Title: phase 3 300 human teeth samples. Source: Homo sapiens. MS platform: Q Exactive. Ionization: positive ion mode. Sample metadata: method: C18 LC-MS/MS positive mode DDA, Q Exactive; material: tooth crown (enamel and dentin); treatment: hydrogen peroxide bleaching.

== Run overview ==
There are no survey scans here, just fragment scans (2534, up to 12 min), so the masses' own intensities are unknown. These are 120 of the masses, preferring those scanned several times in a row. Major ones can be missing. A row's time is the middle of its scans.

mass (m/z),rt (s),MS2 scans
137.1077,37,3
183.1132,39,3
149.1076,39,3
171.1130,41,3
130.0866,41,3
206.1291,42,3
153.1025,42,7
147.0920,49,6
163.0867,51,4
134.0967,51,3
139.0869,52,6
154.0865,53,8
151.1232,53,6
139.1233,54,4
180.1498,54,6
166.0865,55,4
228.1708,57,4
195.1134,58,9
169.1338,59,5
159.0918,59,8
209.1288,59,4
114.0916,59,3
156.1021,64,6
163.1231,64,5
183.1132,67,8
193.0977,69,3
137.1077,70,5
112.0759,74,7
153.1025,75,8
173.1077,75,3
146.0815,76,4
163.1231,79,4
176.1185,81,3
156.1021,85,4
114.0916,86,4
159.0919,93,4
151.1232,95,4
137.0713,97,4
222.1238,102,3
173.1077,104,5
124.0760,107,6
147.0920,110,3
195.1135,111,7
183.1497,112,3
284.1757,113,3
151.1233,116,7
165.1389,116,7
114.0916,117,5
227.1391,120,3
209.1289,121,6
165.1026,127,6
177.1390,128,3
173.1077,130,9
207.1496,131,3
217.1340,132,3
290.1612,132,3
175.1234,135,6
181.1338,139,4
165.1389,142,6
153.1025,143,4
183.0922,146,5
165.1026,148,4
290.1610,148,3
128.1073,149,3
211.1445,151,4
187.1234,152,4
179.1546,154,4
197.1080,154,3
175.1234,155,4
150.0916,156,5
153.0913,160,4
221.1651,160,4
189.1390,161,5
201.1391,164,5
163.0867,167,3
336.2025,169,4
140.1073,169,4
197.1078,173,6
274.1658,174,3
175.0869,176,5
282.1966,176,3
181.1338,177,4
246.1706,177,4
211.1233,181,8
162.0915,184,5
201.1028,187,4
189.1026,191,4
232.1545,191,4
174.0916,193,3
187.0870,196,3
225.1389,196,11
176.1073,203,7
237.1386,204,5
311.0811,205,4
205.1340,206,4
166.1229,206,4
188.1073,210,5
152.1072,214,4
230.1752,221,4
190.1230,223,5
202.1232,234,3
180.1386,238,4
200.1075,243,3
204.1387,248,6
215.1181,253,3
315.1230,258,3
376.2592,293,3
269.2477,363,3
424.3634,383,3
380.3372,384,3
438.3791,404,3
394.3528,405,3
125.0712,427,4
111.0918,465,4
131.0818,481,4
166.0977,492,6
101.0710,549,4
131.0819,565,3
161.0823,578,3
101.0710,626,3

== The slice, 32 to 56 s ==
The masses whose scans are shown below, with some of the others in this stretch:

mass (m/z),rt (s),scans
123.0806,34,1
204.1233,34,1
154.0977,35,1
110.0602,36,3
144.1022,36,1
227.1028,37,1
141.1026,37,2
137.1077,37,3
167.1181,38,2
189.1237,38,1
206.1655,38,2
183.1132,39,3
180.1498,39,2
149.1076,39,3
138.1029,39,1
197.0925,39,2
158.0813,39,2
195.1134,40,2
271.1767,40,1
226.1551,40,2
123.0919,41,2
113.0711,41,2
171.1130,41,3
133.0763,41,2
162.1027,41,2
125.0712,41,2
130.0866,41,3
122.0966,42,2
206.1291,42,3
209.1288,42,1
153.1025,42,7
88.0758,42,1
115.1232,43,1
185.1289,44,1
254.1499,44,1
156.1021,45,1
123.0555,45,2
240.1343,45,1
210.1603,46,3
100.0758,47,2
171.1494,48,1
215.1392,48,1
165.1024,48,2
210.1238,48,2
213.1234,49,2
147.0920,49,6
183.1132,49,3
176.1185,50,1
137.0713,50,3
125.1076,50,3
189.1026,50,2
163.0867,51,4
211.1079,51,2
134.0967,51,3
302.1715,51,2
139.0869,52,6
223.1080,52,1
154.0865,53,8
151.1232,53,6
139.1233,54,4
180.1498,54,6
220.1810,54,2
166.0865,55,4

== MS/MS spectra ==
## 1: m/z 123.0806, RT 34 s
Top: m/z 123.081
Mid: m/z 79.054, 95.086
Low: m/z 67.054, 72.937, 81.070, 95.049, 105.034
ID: Ion C8H11O+, likely [M+H]+ of C8H10O; structure open.
Peak assignments: 123.081 C8H11O+ precursor; 95.086 C7H11+ (loss of CO); 95.049 C6H7O+ (loss of C2H4); 81.070 C6H9+ (loss of C2H2O); 79.054 C6H7+ (loss of C2H4O); 67.054 C5H7+ (loss of C3H4O)

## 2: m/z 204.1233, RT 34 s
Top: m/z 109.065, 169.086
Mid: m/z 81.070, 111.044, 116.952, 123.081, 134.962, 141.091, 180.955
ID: Ion C9H18NO4+, likely [M+NH4]+ of C9H14O4; structure open.
Peak assignments: 169.086 C9H13O3+ (loss of H2O + NH3); 141.091 C8H13O2+ (loss of CH5NO2); 123.081 C8H11O+; 111.044 C6H7O2+; 109.065 C7H9O+; 81.070 C6H9+

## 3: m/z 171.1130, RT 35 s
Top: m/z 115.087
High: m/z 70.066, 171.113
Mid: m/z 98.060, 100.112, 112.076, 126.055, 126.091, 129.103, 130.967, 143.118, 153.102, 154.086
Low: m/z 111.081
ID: The ion is C8H15N2O2+.
Peak assignments: 171.113 C8H15N2O2+ precursor; 154.086 C8H12NO2+ (loss of NH3); 153.102 C8H13N2O+ (loss of H2O); 143.118 C7H15N2O+ (loss of CO); 129.103 C6H13N2O+ (loss of C2H2O); 126.091 C7H12NO+ (loss of CH3NO); 126.055 C6H8NO2+ (loss of C2H7N); 115.087 C5H11N2O+ (loss of C3H4O); 112.076 C6H10NO+ (loss of C2H5NO); 111.081 C7H11O+ (loss of CH4N2O); 100.112 C6H14N+ (loss of C2HNO2); 98.060 C5H8NO+ (loss of C3H7NO); 70.066 C4H8N+

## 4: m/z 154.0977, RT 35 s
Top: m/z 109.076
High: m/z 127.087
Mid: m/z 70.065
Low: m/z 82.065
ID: The ion is C7H12N3O+. Likely class: Carboxylic acids and derivatives.
Peak assignments: 127.087 C6H11N2O+ (loss of HCN); 109.076 C6H9N2+ (loss of CH3NO); 82.065 C5H8N+ (loss of C2H4N2O); 70.065 C4H8N+ (loss of C3H4N2O)

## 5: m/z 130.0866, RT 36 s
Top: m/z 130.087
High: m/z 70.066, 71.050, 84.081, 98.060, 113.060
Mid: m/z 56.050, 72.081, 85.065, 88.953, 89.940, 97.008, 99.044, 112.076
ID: The ion is C6H12NO2+.
Peak assignments: 130.087 C6H12NO2+ precursor; 113.060 C6H9O2+ (loss of NH3); 112.076 C6H10NO+ (loss of H2O); 99.044 C5H7O2+ (loss of CH5N); 98.060 C5H8NO+ (loss of CH4O); 85.065 C5H9O+ (loss of CH3NO); 84.081 C5H10N+ (loss of CH2O2); 72.081 C4H10N+ (loss of C2H2O2); 71.050 C4H7O+ (loss of C2H5NO); 70.066 C4H8N+ (loss of C2H4O2); 56.050 C3H6N+ (loss of C3H6O2)

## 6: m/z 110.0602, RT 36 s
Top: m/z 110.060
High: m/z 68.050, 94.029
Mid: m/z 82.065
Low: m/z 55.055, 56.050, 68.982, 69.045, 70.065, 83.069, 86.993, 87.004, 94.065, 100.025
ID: The ion is C6H8NO+.
Peak assignments: 110.060 C6H8NO+ precursor; 94.029 C5H4NO+ (loss of CH4); 82.065 C5H8N+ (loss of CO); 68.050 C4H6N+ (loss of C2H2O); 56.050 C3H6N+ (loss of C3H2O); 55.055 C4H7+ (loss of C2HNO)

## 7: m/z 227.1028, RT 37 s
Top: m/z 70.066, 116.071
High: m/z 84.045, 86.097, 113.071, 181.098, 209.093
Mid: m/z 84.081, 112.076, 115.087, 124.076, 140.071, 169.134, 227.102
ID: Ion C10H15N2O4+, likely [M+H]+ of C10H14N2O4; structure open. Likely class: Carboxylic acids and derivatives.
Peak assignments: 227.102 C10H15N2O4+ precursor; 209.093 C10H13N2O3+ (loss of H2O); 181.098 C9H13N2O2+ (loss of CH2O2); 140.071 C7H10NO2+ (loss of C3H5NO2); 124.076 C7H10NO+; 116.071 C5H10NO2+; 115.087 C5H11N2O+; 113.071 C5H9N2O+; 112.076 C6H10NO+; 86.097 C5H12N+; 84.081 C5H10N+; 84.045 C4H6NO+; 70.066 C4H8N+

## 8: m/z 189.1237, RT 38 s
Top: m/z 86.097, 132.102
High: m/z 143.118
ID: Ion C8H17N2O3+, likely [M+H]+ of C8H16N2O3; structure open. Likely class: Carboxylic acids and derivatives.
Peak assignments: 143.118 C7H15N2O+ (loss of CH2O2); 132.102 C6H14NO2+ (loss of C2H3NO); 86.097 C5H12N+
Ranked candidates for C8H16N2O3 [M+H]+: Gly-Ile, CCC(C)C(NC(=O)CN)C(=O)O, p=0.16; Gly-Leu, CC(C)CC(NC(=O)CN)C(=O)O, p=0.12; something else, p=0.72

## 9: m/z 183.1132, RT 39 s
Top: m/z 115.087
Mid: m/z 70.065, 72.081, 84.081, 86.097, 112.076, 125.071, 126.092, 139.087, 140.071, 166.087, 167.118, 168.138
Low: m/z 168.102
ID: The ion is C9H15N2O2+.
Peak assignments: 166.087 C9H12NO2+ (loss of NH3); 140.071 C7H10NO2+ (loss of C2H5N); 139.087 C7H11N2O+ (loss of C2H4O); 126.092 C7H12NO+ (loss of C2H3NO); 125.071 C6H9N2O+ (loss of C3H6O); 115.087 C5H11N2O+ (loss of C4H4O); 112.076 C6H10NO+ (loss of C3H5NO); 86.097 C5H12N+ (loss of C4H3NO2); 84.081 C5H10N+ (loss of C4H5NO2); 72.081 C4H10N+; 70.065 C4H8N+

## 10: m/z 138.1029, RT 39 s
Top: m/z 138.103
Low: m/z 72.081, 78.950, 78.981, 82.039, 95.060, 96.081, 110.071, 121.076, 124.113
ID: Ion C7H12N3+, likely [M+H]+ of C7H11N3; structure open.
Peak assignments: 138.103 C7H12N3+ precursor; 121.076 C7H9N2+ (loss of NH3); 110.071 C5H8N3+ (loss of C2H4); 96.081 C6H10N+ (loss of CH2N2); 95.060 C5H7N2+ (loss of C2H5N); 72.081 C4H10N+ (loss of C3H2N2)
Ranked candidates for C7H11N3 [M+H]+: 4,6,7,8-tetrahydro-3H-pyrimido[1,2-a]pyrimidine, C1=NC2=NCCCN2CC1, p=0.16; 1,6-dimethyl-4-methylidenepyrimidin-2-amine, C=C1C=C(C)N(C)C(N)=N1, p=0.10; 2-ethyl-5-methyl-4-methylidenepyrazol-3-imine, C=C1C(=N)N(CC)N=C1C, p=0.08; something else, p=0.66

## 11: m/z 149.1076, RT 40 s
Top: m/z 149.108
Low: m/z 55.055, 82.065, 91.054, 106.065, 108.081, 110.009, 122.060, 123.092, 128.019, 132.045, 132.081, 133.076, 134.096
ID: The ion is C9H13N2+.
Peak assignments: 149.108 C9H13N2+ precursor; 133.076 C8H9N2+ (loss of CH4); 132.081 C9H10N+ (loss of NH3); 123.092 C7H11N2+ (loss of C2H2); 108.081 C7H10N+ (loss of C2H3N); 106.065 C7H8N+ (loss of C2H5N); 91.054 C7H7+ (loss of C2H6N2); 82.065 C5H8N+ (loss of C4H5N); 55.055 C4H7+ (loss of C5H6N2)

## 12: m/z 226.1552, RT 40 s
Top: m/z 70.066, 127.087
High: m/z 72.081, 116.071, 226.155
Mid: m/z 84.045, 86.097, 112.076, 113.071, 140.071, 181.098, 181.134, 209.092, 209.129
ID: The ion is C11H20N3O2+.
Peak assignments: 226.155 C11H20N3O2+ precursor; 209.129 C11H17N2O2+ (loss of NH3); 181.134 C10H17N2O+ (loss of CH3NO); 181.098 C9H13N2O2+ (loss of C2H7N); 140.071 C7H10NO2+ (loss of C4H10N2); 127.087 C6H11N2O+ (loss of C5H9NO); 116.071 C5H10NO2+; 113.071 C5H9N2O+; 112.076 C6H10NO+; 86.097 C5H12N+; 84.045 C4H6NO+; 72.081 C4H10N+; 70.066 C4H8N+

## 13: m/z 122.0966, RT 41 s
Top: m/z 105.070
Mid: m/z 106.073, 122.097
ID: The ion is C8H12N+. Likely class: Benzene and substituted derivatives.
Peak assignments: 122.097 C8H12N+ precursor; 105.070 C8H9+ (loss of NH3)

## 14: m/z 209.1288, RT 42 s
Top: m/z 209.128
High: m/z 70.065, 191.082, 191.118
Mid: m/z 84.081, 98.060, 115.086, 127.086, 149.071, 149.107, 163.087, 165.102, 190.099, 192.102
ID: The ion is C11H17N2O2+.
Peak assignments: 209.128 C11H17N2O2+ precursor; 192.102 C11H14NO2+ (loss of NH3); 191.118 C11H15N2O+ (loss of H2O); 165.102 C9H13N2O+ (loss of C2H4O); 163.087 C9H11N2O+ (loss of C2H6O); 149.107 C9H13N2+ (loss of C2H4O2); 149.071 C8H9N2O+ (loss of C3H8O); 127.086 C6H11N2O+ (loss of C5H6O); 115.086 C5H11N2O+ (loss of C6H6O); 98.060 C5H8NO+; 84.081 C5H10N+; 70.065 C4H8N+

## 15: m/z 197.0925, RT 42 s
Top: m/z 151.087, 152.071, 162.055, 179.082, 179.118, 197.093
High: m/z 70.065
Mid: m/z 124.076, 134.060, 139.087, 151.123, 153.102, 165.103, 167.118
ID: The ion is C9H13N2O3+.
Peak assignments: 197.093 C9H13N2O3+ precursor; 179.082 C9H11N2O2+ (loss of H2O); 162.055 C9H8NO2+ (loss of H2O + NH3); 153.102 C8H13N2O+ (loss of CO2); 152.071 C8H10NO2+ (loss of CH3NO); 151.087 C8H11N2O+ (loss of CH2O2); 139.087 C7H11N2O+ (loss of C2H2O2); 134.060 C8H8NO+ (loss of CH5NO2); 124.076 C7H10NO+ (loss of C2H3NO2); 70.065 C4H8N+

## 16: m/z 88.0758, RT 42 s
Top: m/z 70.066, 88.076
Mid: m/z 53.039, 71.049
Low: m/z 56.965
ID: Ion C4H10NO+, likely [M+H]+ of C4H9NO; structure open.
Peak assignments: 88.076 C4H10NO+ precursor; 71.049 C4H7O+ (loss of NH3); 70.066 C4H8N+ (loss of H2O); 53.039 C4H5+ (loss of H2O + NH3)
Ranked candidates for C4H9NO [M+H]+: 3-iminobutan-2-ol, CC(=N)C(C)O, p=0.12; 4-iminobutan-2-ol, CC(O)CC=N, p=0.08; 4-iminobutan-1-ol, N=CCCCO, p=0.05; something else, p=0.75

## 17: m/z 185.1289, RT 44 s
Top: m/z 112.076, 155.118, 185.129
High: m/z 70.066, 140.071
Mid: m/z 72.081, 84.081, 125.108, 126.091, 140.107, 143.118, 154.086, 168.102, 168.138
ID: The ion is C9H17N2O2+.
Peak assignments: 185.129 C9H17N2O2+ precursor; 168.102 C9H14NO2+ (loss of NH3); 155.118 C8H15N2O+ (loss of CH2O); 154.086 C8H12NO2+ (loss of CH5N); 143.118 C7H15N2O+ (loss of C2H2O); 140.107 C8H14NO+ (loss of CH3NO); 140.071 C7H10NO2+ (loss of C2H7N); 126.091 C7H12NO+ (loss of C2H5NO); 125.108 C7H13N2+ (loss of C2H4O2); 112.076 C6H10NO+ (loss of C3H7NO); 84.081 C5H10N+; 72.081 C4H10N+; 70.066 C4H8N+

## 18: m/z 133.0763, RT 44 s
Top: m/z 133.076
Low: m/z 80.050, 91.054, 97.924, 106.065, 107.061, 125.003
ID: The ion is C8H9N2+.
Peak assignments: 133.076 C8H9N2+ precursor; 107.061 C6H7N2+ (loss of C2H2); 106.065 C7H8N+ (loss of HCN); 91.054 C7H7+ (loss of CH2N2); 80.050 C5H6N+ (loss of C3H3N)

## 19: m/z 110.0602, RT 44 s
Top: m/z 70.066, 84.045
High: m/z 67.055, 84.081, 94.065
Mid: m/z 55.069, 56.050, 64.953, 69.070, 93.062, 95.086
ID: The ion is C6H8NO+.
Peak assignments: 84.045 C4H6NO+ (loss of C2H2); 67.055 C5H7+ (loss of HNCO); 56.050 C3H6N+ (loss of C3H2O)

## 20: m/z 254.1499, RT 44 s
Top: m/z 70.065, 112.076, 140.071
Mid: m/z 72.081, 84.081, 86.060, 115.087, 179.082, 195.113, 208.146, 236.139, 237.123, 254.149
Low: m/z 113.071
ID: Ion C12H20N3O3+, likely [M+H]+ of C12H19N3O3; structure open. Likely class: Carboxylic acids and derivatives.
Peak assignments: 254.149 C12H20N3O3+ precursor; 237.123 C12H17N2O3+ (loss of NH3); 236.139 C12H18N3O2+ (loss of H2O); 195.113 C10H15N2O2+ (loss of C2H5NO); 179.082 C9H11N2O2+ (loss of C3H9NO); 140.071 C7H10NO2+; 115.087 C5H11N2O+; 113.071 C5H9N2O+; 112.076 C6H10NO+; 86.060 C4H8NO+; 84.081 C5H10N+; 72.081 C4H10N+; 70.065 C4H8N+
Ranked candidates for C12H19N3O3 [M+H]+: CC(=O)N1CCCC1C(=O)N1CCCC1C(N)=O, p=0.49; CC=C(NC(=O)C1CCCN1C(C)=O)C(=O)NC, p=0.03; something else, p=0.48

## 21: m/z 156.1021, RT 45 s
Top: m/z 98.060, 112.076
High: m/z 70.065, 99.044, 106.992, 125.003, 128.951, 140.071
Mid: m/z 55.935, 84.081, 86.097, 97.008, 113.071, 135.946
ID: The ion is C8H14NO2+.
Peak assignments: 140.071 C7H10NO2+ (loss of CH4); 112.076 C6H10NO+ (loss of C2H4O); 99.044 C5H7O2+ (loss of C3H7N); 98.060 C5H8NO+ (loss of C3H6O); 86.097 C5H12N+ (loss of C3H2O2); 84.081 C5H10N+ (loss of C3H4O2); 70.065 C4H8N+ (loss of C4H6O2)

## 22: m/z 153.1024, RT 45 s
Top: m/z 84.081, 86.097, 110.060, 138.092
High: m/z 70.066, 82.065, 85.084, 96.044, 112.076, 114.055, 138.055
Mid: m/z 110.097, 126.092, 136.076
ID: The ion is C8H13N2O+.
Peak assignments: 136.076 C8H10NO+ (loss of NH3); 126.092 C7H12NO+ (loss of HCN); 112.076 C6H10NO+ (loss of C2H3N); 110.097 C7H12N+ (loss of HNCO); 110.060 C6H8NO+ (loss of C2H5N); 96.044 C5H6NO+ (loss of C3H7N); 86.097 C5H12N+ (loss of C3HNO); 84.081 C5H10N+ (loss of C3H3NO); 82.065 C5H8N+ (loss of C3H5NO); 70.066 C4H8N+ (loss of C4H5NO)

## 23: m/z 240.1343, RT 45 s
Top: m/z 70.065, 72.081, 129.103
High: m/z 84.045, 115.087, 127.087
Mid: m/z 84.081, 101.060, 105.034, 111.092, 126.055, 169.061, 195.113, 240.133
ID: Ion C11H18N3O3+, likely [M+H]+ of C11H17N3O3; structure open.
Peak assignments: 240.133 C11H18N3O3+ precursor; 195.113 C10H15N2O2+ (loss of CH3NO); 169.061 C7H9N2O3+ (loss of C4H9N); 129.103 C6H13N2O+; 127.087 C6H11N2O+; 126.055 C6H8NO2+; 115.087 C5H11N2O+; 111.092 C6H11N2+; 105.034 C7H5O+; 101.060 C5H9O2+; 84.081 C5H10N+; 84.045 C4H6NO+; 72.081 C4H10N+; 70.065 C4H8N+
Ranked candidates for C11H17N3O3 [M+H]+: O=C1CCC(C(=O)NCC(=O)N2CCCC2)N1, p=0.21; something else, p=0.79

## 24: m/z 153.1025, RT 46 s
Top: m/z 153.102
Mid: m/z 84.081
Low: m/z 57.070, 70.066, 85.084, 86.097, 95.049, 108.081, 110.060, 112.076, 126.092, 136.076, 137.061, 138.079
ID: The ion is C8H13N2O+.
Peak assignments: 153.102 C8H13N2O+ precursor; 138.079 C7H10N2O+•; 136.076 C8H10NO+ (loss of NH3); 126.092 C7H12NO+ (loss of HCN); 112.076 C6H10NO+ (loss of C2H3N); 110.060 C6H8NO+ (loss of C2H5N); 108.081 C7H10N+ (loss of CH3NO); 95.049 C6H7O+ (loss of C2H6N2); 86.097 C5H12N+ (loss of C3HNO); 84.081 C5H10N+ (loss of C3H3NO); 70.066 C4H8N+ (loss of C4H5NO); 57.070 C4H9+ (loss of C4H4N2O)

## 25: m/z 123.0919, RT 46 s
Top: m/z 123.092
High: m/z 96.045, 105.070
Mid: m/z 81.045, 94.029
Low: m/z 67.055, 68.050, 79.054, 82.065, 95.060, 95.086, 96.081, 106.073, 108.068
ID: Ion C7H11N2+, likely [M+H]+ of C7H10N2; structure open.

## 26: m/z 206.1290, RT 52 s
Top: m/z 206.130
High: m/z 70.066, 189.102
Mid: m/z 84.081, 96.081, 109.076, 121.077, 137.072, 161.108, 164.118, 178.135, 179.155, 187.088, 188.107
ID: Tentative composition C11H16N3O+.
Peak assignments: 206.130 C11H16N3O+ precursor; 189.102 C11H13N2O+ (loss of NH3); 178.135 C10H16N3+ (loss of CO); 164.118 C9H14N3+ (loss of C2H2O); 161.108 C10H13N2+ (loss of CH3NO); 137.072 C7H9N2O+ (loss of C4H7N); 121.077 C7H9N2+ (loss of C4H7NO); 109.076 C6H9N2+ (loss of C5H7NO); 96.081 C6H10N+; 84.081 C5H10N+; 70.066 C4H8N+

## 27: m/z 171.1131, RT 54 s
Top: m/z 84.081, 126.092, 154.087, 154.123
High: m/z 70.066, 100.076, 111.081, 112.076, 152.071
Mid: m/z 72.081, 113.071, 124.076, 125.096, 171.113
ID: The ion is C8H15N2O2+.
Peak assignments: 171.113 C8H15N2O2+ precursor; 154.087 C8H12NO2+ (loss of NH3); 126.092 C7H12NO+ (loss of CH3NO); 124.076 C7H10NO+ (loss of CH5NO); 113.071 C5H9N2O+ (loss of C3H6O); 112.076 C6H10NO+ (loss of C2H5NO); 111.081 C7H11O+ (loss of CH4N2O); 100.076 C5H10NO+ (loss of C3H5NO); 84.081 C5H10N+ (loss of C3H5NO2); 72.081 C4H10N+ (loss of C4H5NO2); 70.066 C4H8N+

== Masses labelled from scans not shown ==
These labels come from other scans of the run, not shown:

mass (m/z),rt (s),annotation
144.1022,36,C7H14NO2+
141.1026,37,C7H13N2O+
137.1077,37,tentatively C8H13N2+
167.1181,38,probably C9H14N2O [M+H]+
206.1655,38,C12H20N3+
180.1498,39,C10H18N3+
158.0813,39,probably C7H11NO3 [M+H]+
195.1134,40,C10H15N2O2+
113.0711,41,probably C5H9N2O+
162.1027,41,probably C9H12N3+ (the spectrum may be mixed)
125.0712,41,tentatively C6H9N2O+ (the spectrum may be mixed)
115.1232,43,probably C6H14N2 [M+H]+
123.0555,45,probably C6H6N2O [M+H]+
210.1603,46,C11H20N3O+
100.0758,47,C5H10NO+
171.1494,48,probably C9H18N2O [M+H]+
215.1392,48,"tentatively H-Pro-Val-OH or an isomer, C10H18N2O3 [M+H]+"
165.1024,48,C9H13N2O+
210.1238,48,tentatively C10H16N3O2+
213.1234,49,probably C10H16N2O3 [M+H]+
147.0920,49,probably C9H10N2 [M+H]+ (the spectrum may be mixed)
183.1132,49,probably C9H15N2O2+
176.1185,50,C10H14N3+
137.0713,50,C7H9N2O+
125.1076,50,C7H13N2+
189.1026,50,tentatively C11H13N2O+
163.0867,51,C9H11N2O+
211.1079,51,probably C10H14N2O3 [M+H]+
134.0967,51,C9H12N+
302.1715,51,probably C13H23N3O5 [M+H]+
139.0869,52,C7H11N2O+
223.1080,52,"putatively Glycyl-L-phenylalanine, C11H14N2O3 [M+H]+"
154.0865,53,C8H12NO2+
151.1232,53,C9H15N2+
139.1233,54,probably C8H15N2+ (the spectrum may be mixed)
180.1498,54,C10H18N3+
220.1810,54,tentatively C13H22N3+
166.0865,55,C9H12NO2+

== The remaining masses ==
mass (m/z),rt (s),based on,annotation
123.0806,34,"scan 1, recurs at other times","probably C8H10O [M+H]+ (perhaps background, or a peak's tail)"
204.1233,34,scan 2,probably C9H14O4 [M+NH4]+
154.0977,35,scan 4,C7H12N3O+
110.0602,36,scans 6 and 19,C6H8NO+
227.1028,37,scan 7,probably C10H14N2O4 [M+H]+
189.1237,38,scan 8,probably C8H16N2O3 [M+H]+
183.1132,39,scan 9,C9H15N2O2+
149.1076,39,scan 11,C9H13N2+
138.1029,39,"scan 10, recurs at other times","probably C7H11N3 [M+H]+ (perhaps background, or a peak's tail)"
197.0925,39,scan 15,C9H13N2O3+
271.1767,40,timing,probably [M+NH4]+ of the molecule that gives 254.1499 (C12H19N3O3)
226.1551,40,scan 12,C11H20N3O2+
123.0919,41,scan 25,probably C7H10N2 [M+H]+
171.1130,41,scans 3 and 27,C8H15N2O2+
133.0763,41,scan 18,C8H9N2+
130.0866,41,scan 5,C6H12NO2+
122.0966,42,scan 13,C8H12N+
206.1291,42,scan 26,tentatively C11H16N3O+
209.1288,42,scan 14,C11H17N2O2+
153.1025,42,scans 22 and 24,C8H13N2O+
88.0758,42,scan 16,probably C4H9NO [M+H]+
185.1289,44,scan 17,C9H17N2O2+
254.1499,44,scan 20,probably C12H19N3O3 [M+H]+
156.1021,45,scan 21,C8H14NO2+
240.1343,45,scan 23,probably C11H17N3O3 [M+H]+

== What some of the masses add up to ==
- At 44 s, 2 masses probably come from one molecule, C12H19N3O3: 254.1499 [M+H]+ and 271.1767 [M+NH4]+.